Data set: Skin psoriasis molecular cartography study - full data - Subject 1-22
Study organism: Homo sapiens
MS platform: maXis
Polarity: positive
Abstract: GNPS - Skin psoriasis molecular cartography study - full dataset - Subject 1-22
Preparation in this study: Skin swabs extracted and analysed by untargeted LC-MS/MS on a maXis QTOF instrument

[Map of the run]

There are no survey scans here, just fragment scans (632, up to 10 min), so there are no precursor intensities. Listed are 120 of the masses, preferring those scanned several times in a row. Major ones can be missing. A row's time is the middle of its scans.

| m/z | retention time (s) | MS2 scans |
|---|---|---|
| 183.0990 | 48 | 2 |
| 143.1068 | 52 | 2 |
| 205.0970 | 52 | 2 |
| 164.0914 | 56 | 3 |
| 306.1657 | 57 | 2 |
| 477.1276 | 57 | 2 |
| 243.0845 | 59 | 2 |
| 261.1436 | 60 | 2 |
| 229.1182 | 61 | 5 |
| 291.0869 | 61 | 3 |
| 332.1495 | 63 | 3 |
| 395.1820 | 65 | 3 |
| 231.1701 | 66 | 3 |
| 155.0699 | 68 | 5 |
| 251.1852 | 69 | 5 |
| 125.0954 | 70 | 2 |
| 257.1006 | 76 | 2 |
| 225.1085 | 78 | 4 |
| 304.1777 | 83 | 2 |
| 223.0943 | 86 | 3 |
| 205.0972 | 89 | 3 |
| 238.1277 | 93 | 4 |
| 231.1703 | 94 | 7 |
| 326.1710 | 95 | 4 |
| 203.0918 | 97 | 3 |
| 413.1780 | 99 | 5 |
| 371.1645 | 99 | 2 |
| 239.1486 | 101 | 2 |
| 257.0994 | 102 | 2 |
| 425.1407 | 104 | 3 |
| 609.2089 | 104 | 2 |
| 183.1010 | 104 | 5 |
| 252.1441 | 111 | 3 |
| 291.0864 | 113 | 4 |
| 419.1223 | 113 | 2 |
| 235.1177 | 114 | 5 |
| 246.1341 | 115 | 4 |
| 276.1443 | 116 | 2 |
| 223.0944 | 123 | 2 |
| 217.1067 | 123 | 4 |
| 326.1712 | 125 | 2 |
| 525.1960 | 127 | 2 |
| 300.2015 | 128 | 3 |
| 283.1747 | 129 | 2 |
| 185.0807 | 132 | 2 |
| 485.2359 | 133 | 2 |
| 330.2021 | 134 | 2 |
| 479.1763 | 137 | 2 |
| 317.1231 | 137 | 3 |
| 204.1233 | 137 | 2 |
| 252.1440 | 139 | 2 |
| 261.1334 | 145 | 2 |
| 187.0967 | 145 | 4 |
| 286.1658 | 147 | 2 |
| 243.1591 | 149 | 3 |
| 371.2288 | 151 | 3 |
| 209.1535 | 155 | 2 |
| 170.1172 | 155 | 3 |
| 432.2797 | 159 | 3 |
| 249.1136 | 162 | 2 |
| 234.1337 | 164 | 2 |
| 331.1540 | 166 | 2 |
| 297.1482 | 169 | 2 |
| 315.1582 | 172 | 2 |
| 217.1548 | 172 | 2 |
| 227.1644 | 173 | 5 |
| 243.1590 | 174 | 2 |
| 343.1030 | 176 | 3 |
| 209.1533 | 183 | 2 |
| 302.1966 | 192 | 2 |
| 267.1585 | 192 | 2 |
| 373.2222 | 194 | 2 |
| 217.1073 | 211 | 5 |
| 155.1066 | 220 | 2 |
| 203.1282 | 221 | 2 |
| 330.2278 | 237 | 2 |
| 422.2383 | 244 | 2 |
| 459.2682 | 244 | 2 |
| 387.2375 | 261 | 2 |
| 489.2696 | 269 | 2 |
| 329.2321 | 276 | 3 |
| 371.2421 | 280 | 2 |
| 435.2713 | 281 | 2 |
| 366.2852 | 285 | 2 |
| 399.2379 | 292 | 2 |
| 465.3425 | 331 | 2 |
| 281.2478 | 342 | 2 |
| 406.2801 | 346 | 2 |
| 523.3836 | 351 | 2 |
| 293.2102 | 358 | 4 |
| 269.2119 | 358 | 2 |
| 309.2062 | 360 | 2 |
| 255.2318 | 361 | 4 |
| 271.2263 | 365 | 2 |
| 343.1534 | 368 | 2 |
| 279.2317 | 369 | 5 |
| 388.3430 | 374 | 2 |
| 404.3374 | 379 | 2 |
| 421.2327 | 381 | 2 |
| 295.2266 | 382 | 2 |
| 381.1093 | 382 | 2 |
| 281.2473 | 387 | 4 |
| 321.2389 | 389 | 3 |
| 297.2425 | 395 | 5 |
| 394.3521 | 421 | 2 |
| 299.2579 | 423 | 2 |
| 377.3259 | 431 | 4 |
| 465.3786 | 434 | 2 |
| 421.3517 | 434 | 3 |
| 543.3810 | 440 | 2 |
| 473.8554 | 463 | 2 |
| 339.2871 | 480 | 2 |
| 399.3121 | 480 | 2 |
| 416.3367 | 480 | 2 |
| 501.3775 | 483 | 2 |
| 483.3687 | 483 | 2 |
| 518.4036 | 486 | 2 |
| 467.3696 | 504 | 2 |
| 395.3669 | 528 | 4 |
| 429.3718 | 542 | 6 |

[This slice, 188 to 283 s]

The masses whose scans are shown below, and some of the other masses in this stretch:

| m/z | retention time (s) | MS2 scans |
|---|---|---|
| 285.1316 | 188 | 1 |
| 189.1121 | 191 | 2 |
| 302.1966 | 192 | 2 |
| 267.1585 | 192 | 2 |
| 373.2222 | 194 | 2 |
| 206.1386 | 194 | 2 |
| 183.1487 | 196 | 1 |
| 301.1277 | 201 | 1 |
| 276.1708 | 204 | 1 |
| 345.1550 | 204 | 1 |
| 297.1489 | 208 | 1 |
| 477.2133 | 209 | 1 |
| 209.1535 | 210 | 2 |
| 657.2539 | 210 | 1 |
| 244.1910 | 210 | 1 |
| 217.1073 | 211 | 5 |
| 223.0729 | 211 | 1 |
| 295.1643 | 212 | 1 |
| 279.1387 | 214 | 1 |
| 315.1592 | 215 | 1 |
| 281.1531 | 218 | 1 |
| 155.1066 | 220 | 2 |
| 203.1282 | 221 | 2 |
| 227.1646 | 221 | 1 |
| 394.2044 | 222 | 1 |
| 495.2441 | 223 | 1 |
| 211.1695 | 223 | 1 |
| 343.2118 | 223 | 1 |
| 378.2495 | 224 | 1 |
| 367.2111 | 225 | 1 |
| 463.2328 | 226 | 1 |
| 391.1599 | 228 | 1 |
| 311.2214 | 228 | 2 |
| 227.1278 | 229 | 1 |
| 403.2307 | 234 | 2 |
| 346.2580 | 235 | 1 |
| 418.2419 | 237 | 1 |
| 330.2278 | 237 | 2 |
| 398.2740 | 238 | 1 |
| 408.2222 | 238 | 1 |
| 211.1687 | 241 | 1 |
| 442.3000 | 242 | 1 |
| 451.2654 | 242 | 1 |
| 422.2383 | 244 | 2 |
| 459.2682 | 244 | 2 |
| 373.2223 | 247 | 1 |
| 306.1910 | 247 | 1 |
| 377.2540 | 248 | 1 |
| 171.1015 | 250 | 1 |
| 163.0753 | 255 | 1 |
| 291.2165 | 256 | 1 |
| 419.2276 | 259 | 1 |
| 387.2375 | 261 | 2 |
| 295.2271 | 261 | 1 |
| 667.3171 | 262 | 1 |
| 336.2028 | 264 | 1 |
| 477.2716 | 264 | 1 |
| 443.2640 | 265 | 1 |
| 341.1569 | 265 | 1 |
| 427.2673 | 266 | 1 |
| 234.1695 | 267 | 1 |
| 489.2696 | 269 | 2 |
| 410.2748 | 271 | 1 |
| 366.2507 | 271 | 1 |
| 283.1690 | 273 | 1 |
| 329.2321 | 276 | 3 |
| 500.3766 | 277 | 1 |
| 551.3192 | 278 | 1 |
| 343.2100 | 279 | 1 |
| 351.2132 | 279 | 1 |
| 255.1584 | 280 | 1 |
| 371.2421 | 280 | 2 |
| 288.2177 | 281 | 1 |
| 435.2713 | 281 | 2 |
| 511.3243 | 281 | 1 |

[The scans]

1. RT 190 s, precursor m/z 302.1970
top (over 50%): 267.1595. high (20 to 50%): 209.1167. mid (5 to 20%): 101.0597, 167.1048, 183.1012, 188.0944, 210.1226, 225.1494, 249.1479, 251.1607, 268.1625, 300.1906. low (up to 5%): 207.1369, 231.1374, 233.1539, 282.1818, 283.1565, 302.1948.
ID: Likely formula C15H24O5 ([M+NH4]+, ion C15H28NO5+).
Annotated peaks:
101.0597: C5H9O2+
183.1012: C10H15O3+
207.1369: C13H19O2+
209.1167: C12H17O3+
225.1494: C13H21O3+
249.1479: C15H21O3+
267.1595: C15H23O4+
302.1948: precursor

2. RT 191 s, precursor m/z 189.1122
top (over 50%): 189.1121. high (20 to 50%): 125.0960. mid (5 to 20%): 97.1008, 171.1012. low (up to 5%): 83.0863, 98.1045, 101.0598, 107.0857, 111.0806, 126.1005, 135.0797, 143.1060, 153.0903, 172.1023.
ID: Level 2: Azelaic acid | C9H16O4 | [M+H]+ | C(CCCCC(=O)O)CCC(=O)O In shorthand, FA 9:1;O2.
Annotated peaks:
83.0863: C6H11+
97.1008: C7H13+
107.0857: C8H11+
125.0960: C8H13O+
135.0797: C9H11O+
143.1060: C8H15O2+
153.0903: C9H13O2+
171.1012: C9H15O3+
189.1121: precursor

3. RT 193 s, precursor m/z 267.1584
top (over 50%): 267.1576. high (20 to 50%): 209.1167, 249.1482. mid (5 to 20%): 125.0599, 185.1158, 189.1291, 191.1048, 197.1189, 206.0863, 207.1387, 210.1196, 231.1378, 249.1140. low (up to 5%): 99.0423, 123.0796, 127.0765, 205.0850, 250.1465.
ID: Appears at about the same time as scan 1, and together they fit one molecule, C15H24O5, as [M+NH4]+ there and [M+H-H2O]+ here. That would make the ion C15H23O4+.
Annotated peaks:
123.0796: C8H11O+
125.0599: C7H9O2+
127.0765: C7H11O2+
185.1158: C10H17O3+
205.0850: C12H13O3+
207.1387: C13H19O2+
209.1167: C12H17O3+
231.1378: C15H19O2+
249.1482: C15H21O3+
267.1576: precursor

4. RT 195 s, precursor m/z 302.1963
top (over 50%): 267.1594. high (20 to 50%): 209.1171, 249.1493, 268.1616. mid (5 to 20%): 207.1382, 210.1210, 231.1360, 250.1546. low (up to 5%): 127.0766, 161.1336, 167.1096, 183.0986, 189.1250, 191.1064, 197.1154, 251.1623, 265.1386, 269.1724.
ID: Likely formula C15H24O5 ([M+NH4]+, ion C15H28NO5+).
Annotated peaks:
191.1064: C12H15O2+
207.1382: C13H19O2+
209.1171: C12H17O3+
231.1360: C15H19O2+
249.1493: C15H21O3+
267.1594: C15H23O4+

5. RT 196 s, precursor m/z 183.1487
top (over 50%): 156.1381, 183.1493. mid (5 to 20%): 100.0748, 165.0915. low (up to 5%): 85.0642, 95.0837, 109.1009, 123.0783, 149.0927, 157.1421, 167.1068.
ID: Likely formula C10H18N2O ([M+H]+, ion C10H19N2O+).
Annotated peaks:
100.0748: C5H10NO+
156.1381: C9H18NO+
183.1493: precursor

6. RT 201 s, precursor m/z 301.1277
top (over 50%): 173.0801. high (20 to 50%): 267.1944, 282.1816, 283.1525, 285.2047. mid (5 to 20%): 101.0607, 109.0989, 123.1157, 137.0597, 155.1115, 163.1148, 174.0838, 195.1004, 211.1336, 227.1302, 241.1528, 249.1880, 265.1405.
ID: Best ion formula, uncertain: C14H21O7+. This spectrum alone may not be enough to confirm it.

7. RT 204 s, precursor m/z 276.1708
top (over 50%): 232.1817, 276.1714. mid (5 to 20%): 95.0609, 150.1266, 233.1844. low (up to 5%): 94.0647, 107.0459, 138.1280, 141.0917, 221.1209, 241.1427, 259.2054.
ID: Composition C15H22N3O2+; not identified further.
Annotated peaks:
95.0609: C5H7N2+
150.1266: C10H16N+
232.1817: C14H22N3+
276.1714: precursor
Possible structures for C15H21N3O2 [M+H]+ (probability):
CCCCCc1cccn1C(Cc1cnc[nH]1)C(=O)O (in silico) 0.12
something else 0.88

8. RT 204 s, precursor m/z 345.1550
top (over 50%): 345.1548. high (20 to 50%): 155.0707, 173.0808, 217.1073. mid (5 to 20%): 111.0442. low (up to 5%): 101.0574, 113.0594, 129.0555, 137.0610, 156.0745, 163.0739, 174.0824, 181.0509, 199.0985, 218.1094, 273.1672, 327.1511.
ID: Composition C16H25O8+; not identified further.
Annotated peaks:
111.0442: C6H7O2+
129.0555: C6H9O3+
155.0707: C8H11O3+
173.0808: C8H13O4+
217.1073: C10H17O5+
345.1548: precursor

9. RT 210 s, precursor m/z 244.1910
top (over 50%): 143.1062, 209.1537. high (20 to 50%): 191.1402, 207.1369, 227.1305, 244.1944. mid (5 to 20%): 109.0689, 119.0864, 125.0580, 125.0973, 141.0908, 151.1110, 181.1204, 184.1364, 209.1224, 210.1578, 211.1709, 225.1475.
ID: Composition C13H26NO3+; not identified further.
Annotated peaks:
119.0864: C9H11+
141.0908: C8H13O2+
143.1062: C8H15O2+
151.1110: C10H15O+
209.1537: C13H21O2+

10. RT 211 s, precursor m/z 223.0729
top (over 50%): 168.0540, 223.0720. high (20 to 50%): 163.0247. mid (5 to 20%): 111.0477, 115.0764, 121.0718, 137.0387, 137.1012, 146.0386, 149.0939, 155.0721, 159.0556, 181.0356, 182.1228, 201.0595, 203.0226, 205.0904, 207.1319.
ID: Mass differences fit CH2O2 + H2O to 159.0556. Low-mass fragments fit 115.0764 C6H11O2+.

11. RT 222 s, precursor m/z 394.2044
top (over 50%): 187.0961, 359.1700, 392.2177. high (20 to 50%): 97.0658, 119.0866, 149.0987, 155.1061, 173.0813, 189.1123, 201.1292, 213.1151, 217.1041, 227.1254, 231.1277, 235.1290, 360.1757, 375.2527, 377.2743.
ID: Low-mass fragments fit 119.0866 C9H11+, 97.0658 C6H9O+.

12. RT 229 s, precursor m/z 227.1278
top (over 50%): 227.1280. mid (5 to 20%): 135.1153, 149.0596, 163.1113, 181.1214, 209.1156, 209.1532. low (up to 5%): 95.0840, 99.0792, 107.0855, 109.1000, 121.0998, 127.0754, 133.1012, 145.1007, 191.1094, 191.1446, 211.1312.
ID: Likely formula C12H18O4 ([M+H]+, ion C12H19O4+).
Annotated peaks:
99.0792: C6H11O+
107.0855: C8H11+
109.1000: C8H13+
121.0998: C9H13+
127.0754: C7H11O2+
133.1012: C10H13+
145.1007: C11H13+
149.0596: C9H9O2+
163.1113: C11H15O+
181.1214: C11H17O2+
209.1156: C12H17O3+
227.1280: precursor

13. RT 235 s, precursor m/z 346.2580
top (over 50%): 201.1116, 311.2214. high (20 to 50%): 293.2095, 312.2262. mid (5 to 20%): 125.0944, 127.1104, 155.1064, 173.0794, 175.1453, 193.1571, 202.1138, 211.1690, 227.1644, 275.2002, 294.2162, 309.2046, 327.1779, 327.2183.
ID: Likely formula C18H32O5 ([M+NH4]+, ion C18H36NO5+).
Annotated peaks:
127.1104: C8H15O+
155.1064: C9H15O2+
173.0794: C8H13O4+
201.1116: C10H17O4+
211.1690: C13H23O2+
227.1644: C13H23O3+
275.2002: C18H27O2+
293.2095: C18H29O3+
311.2214: C18H31O4+

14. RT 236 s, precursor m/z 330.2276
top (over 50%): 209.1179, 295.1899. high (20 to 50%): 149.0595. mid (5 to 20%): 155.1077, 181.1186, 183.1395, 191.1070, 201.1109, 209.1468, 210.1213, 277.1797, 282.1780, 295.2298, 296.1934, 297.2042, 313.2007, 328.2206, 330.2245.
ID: Likely formula C17H28O5 ([M+NH4]+, ion C17H32NO5+).
Annotated peaks:
149.0595: C9H9O2+
155.1077: C9H15O2+
201.1109: C10H17O4+
277.1797: C17H25O3+
295.1899: C17H27O4+
313.2007: C17H29O5+

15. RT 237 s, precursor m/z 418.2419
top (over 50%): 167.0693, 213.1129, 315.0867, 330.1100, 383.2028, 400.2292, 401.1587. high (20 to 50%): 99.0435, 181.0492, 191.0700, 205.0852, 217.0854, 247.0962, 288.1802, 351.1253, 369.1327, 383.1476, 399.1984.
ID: Composition C18H37NNaO8+; not identified further. Another ion of the same compound would help confirm this.

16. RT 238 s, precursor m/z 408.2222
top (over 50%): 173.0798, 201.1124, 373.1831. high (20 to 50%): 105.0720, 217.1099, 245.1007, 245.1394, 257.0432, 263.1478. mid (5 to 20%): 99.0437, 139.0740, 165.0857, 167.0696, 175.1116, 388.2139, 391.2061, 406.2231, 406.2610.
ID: Mass differences fit HF to 388.2139, H2O + NH3 to 373.1831.

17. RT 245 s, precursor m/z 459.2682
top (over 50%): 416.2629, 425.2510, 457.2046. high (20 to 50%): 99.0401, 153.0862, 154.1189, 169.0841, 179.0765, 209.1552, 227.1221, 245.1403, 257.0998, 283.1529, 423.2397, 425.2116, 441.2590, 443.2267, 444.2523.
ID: Mass differences fit H2O to 441.2590, HNCO to 416.2629.

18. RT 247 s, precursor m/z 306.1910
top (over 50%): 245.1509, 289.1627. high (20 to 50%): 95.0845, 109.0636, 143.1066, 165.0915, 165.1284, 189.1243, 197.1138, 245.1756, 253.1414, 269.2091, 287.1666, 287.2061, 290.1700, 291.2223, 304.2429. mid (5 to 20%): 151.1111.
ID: Low-mass fragments fit 165.1284 C11H17O+.

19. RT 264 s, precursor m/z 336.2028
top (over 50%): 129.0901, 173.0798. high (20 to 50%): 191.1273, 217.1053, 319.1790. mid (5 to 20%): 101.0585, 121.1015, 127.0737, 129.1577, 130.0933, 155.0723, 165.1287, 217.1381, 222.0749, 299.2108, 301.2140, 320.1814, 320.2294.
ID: Best ion formula, uncertain: C15H30NO7+. This spectrum alone may not be enough to confirm it.
Annotated peaks:
101.0585: C5H9O2+
121.1015: C9H13+
129.0901: C7H13O2+
155.0723: C11H9N+•
173.0798: C8H13O4+
191.1273: C9H19O4+
217.1053: C10H17O5+
Possible structures for C15H26O7 [M+NH4]+ (probability):
5-[6-(4-hydroxybutoxy)-6-oxohexanoyl]oxypentanoic acid, O=C(O)CCCCOC(=O)CCCCC(=O)OCCCCO 0.11
something else 0.89

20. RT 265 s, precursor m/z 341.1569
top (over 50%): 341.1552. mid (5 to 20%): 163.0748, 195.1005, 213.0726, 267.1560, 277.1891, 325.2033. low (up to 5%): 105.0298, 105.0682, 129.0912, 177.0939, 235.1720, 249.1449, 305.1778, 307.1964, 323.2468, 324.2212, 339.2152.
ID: Mass differences fit C2H2O3 to 267.1560, C6H10O4 to 195.1005.

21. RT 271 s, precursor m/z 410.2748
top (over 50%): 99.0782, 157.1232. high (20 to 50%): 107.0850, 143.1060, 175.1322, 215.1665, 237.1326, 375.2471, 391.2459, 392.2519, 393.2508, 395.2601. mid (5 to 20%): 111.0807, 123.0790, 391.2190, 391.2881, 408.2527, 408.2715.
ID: Low-mass fragments fit 157.1232 C9H17O2+, 107.0850 C8H11+.

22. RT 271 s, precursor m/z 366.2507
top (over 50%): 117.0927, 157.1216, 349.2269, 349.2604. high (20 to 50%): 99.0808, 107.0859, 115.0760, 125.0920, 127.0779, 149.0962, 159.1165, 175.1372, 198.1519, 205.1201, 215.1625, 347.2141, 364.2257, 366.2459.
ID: Best ion formula, uncertain: C17H36NO7+. A better scan would help confirm this.

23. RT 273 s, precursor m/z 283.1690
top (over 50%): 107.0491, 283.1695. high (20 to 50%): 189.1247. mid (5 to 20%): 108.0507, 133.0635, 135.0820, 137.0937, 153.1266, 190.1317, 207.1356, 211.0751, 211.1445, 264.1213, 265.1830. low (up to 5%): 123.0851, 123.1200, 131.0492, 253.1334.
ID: Likely formula C19H22O2 ([M+H]+, ion C19H23O2+).
Annotated peaks:
107.0491: C7H7O+
131.0492: C9H7O+
133.0635: C9H9O+
153.1266: C10H17O+
211.0751: C14H11O2+
283.1695: precursor

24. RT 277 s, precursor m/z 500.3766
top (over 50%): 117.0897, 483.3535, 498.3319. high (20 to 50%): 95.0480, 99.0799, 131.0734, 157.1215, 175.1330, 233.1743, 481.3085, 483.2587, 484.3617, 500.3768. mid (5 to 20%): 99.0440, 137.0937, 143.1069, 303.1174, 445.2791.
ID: Best ion formula, uncertain: C24H54NO9+. A better scan would help confirm this.

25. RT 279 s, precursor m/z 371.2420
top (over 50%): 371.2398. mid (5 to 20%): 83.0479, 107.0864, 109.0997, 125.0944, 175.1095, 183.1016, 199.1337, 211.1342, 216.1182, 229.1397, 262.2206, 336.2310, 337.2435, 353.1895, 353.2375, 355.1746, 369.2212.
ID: Best ion formula, uncertain: C18H36NaO6+. Another ion of the same compound would help confirm this.

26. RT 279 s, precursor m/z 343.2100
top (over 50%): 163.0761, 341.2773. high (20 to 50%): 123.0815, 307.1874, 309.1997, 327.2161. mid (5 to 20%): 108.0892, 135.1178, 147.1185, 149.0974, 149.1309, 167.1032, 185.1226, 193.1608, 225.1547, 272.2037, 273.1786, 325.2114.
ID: Mass differences fit 2 H2O to 307.1874. Low-mass fragments fit 135.1178 C10H15+, 123.0815 C8H11O+.

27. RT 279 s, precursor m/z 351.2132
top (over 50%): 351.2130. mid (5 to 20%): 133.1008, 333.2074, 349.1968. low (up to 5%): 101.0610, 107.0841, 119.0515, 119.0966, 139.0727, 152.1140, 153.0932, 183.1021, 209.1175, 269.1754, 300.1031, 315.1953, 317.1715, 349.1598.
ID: Low-mass fragments fit 133.1008 C10H13+.

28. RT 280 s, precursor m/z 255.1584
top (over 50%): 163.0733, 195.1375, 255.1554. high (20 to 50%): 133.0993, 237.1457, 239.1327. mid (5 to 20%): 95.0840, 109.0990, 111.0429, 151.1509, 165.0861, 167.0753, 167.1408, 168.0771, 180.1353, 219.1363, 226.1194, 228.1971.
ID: Mass differences fit 2 H2O to 219.1363, C2H4O2 to 195.1375.

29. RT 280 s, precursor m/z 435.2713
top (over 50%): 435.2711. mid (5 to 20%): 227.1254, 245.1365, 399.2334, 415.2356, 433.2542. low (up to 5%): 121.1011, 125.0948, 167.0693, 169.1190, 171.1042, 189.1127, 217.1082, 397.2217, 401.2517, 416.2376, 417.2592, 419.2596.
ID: Mass differences fit H2O to 417.2592. Low-mass fragments fit 121.1011 C9H13+.

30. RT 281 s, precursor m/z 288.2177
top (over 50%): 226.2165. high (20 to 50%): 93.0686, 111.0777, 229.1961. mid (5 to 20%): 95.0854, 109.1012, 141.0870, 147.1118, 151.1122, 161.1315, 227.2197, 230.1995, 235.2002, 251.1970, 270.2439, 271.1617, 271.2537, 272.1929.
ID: Best ion formula, uncertain: C15H30NO4+.
Annotated peaks:
93.0686: C7H9+
95.0854: C7H11+
109.1012: C8H13+
151.1122: C10H15O+
161.1315: C12H17+
226.2165: C14H28NO+

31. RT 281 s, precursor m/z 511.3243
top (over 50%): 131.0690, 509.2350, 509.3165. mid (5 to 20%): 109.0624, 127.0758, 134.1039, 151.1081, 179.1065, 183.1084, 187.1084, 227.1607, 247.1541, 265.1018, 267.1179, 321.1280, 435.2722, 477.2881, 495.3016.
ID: Low-mass fragments fit 127.0758 C7H11O2+.

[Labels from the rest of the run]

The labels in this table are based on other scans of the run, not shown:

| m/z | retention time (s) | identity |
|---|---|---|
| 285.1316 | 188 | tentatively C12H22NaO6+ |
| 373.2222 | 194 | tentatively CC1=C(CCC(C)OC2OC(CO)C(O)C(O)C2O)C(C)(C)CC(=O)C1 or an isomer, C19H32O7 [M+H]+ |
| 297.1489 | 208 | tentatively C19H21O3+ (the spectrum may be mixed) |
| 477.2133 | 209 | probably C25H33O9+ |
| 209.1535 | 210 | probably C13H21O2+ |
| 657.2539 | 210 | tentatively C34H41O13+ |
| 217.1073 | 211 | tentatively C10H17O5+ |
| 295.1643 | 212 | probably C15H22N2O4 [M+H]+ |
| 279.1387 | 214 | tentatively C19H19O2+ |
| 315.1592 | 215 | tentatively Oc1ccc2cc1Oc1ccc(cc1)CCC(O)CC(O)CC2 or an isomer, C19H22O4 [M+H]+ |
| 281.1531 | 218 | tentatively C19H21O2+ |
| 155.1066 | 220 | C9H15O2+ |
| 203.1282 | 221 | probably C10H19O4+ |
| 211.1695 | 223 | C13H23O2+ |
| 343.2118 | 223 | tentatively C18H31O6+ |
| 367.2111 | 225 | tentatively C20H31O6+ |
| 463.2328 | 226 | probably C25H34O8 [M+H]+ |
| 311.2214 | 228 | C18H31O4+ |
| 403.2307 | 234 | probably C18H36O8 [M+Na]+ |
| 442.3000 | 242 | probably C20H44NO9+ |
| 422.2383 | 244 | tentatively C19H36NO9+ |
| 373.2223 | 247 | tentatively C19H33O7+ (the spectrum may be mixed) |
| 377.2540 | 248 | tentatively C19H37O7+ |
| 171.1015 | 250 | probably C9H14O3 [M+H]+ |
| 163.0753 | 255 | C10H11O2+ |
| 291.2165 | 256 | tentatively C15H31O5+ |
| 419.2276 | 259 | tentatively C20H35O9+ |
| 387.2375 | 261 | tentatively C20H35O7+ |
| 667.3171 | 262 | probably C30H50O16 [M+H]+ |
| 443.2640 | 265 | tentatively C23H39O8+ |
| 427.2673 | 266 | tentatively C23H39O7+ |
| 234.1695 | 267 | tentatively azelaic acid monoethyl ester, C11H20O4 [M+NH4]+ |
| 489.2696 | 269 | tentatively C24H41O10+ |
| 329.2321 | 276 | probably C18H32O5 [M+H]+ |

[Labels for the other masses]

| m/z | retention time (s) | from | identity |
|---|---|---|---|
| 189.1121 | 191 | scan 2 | putatively Azelaic acid, C9H16O4 [M+H]+ |
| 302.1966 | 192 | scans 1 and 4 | probably C15H24O5 [M+NH4]+ |
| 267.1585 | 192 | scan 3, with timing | probably [M+H-H2O]+ of the molecule that gives 302.1966 (C15H24O5) |
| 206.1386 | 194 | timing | probably [M+NH4]+ of the molecule that gives 189.1121 (putatively Azelaic acid) |
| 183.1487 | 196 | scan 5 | probably C10H18N2O [M+H]+ |
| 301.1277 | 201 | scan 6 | tentatively C14H21O7+ |
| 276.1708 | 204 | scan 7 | C15H22N3O2+ |
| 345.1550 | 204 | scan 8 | C16H25O8+ |
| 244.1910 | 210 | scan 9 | C13H26NO3+ |
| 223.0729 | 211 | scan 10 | no label |
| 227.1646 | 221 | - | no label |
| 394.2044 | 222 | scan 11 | no label |
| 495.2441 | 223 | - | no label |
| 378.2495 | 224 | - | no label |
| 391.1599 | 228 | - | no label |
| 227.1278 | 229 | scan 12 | probably C12H18O4 [M+H]+ |
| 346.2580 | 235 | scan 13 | probably C18H32O5 [M+NH4]+ |
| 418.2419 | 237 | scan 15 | probably C18H37NNaO8+ |
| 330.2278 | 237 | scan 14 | probably C17H28O5 [M+NH4]+ |
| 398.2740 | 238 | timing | probably [M+NH4]+ of the molecule that gives 403.2307 (C18H36O8) |
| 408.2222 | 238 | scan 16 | no label |
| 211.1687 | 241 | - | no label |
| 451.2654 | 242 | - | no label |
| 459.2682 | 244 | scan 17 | no label |
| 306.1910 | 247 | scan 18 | no label |
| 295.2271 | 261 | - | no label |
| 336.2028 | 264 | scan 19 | tentatively C15H30NO7+ |
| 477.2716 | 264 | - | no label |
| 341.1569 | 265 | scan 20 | no label |
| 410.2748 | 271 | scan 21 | no label |
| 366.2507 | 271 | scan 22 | tentatively C17H36NO7+ |
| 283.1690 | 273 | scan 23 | probably C19H22O2 [M+H]+ |
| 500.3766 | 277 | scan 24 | tentatively C24H54NO9+ |
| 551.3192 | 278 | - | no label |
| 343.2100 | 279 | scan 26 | no label |
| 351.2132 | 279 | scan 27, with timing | probably [M+Na]+ of the molecule that gives 329.2321 (C18H32O5) |
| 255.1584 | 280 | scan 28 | no label |
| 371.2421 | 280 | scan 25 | tentatively C18H36NaO6+ |
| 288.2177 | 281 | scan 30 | tentatively C15H30NO4+ |
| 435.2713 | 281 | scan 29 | no label |
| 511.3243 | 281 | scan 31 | no label |

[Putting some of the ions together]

- At 191 s, 2 masses probably come from one molecule, putatively Azelaic acid (C9H16O4): 189.1121 [M+H]+ and 206.1386 [M+NH4]+.
- At 192 s, 2 masses probably come from one molecule, C15H24O5: 302.1966 [M+NH4]+ and 267.1585 [M+H-H2O]+.
- At 234 s, 2 masses probably come from one molecule, C18H36O8: 403.2307 [M+Na]+ and 398.2740 [M+NH4]+.
- At 276 s, 2 masses probably come from one molecule, C18H32O5: 329.2321 [M+H]+ and 351.2132 [M+Na]+.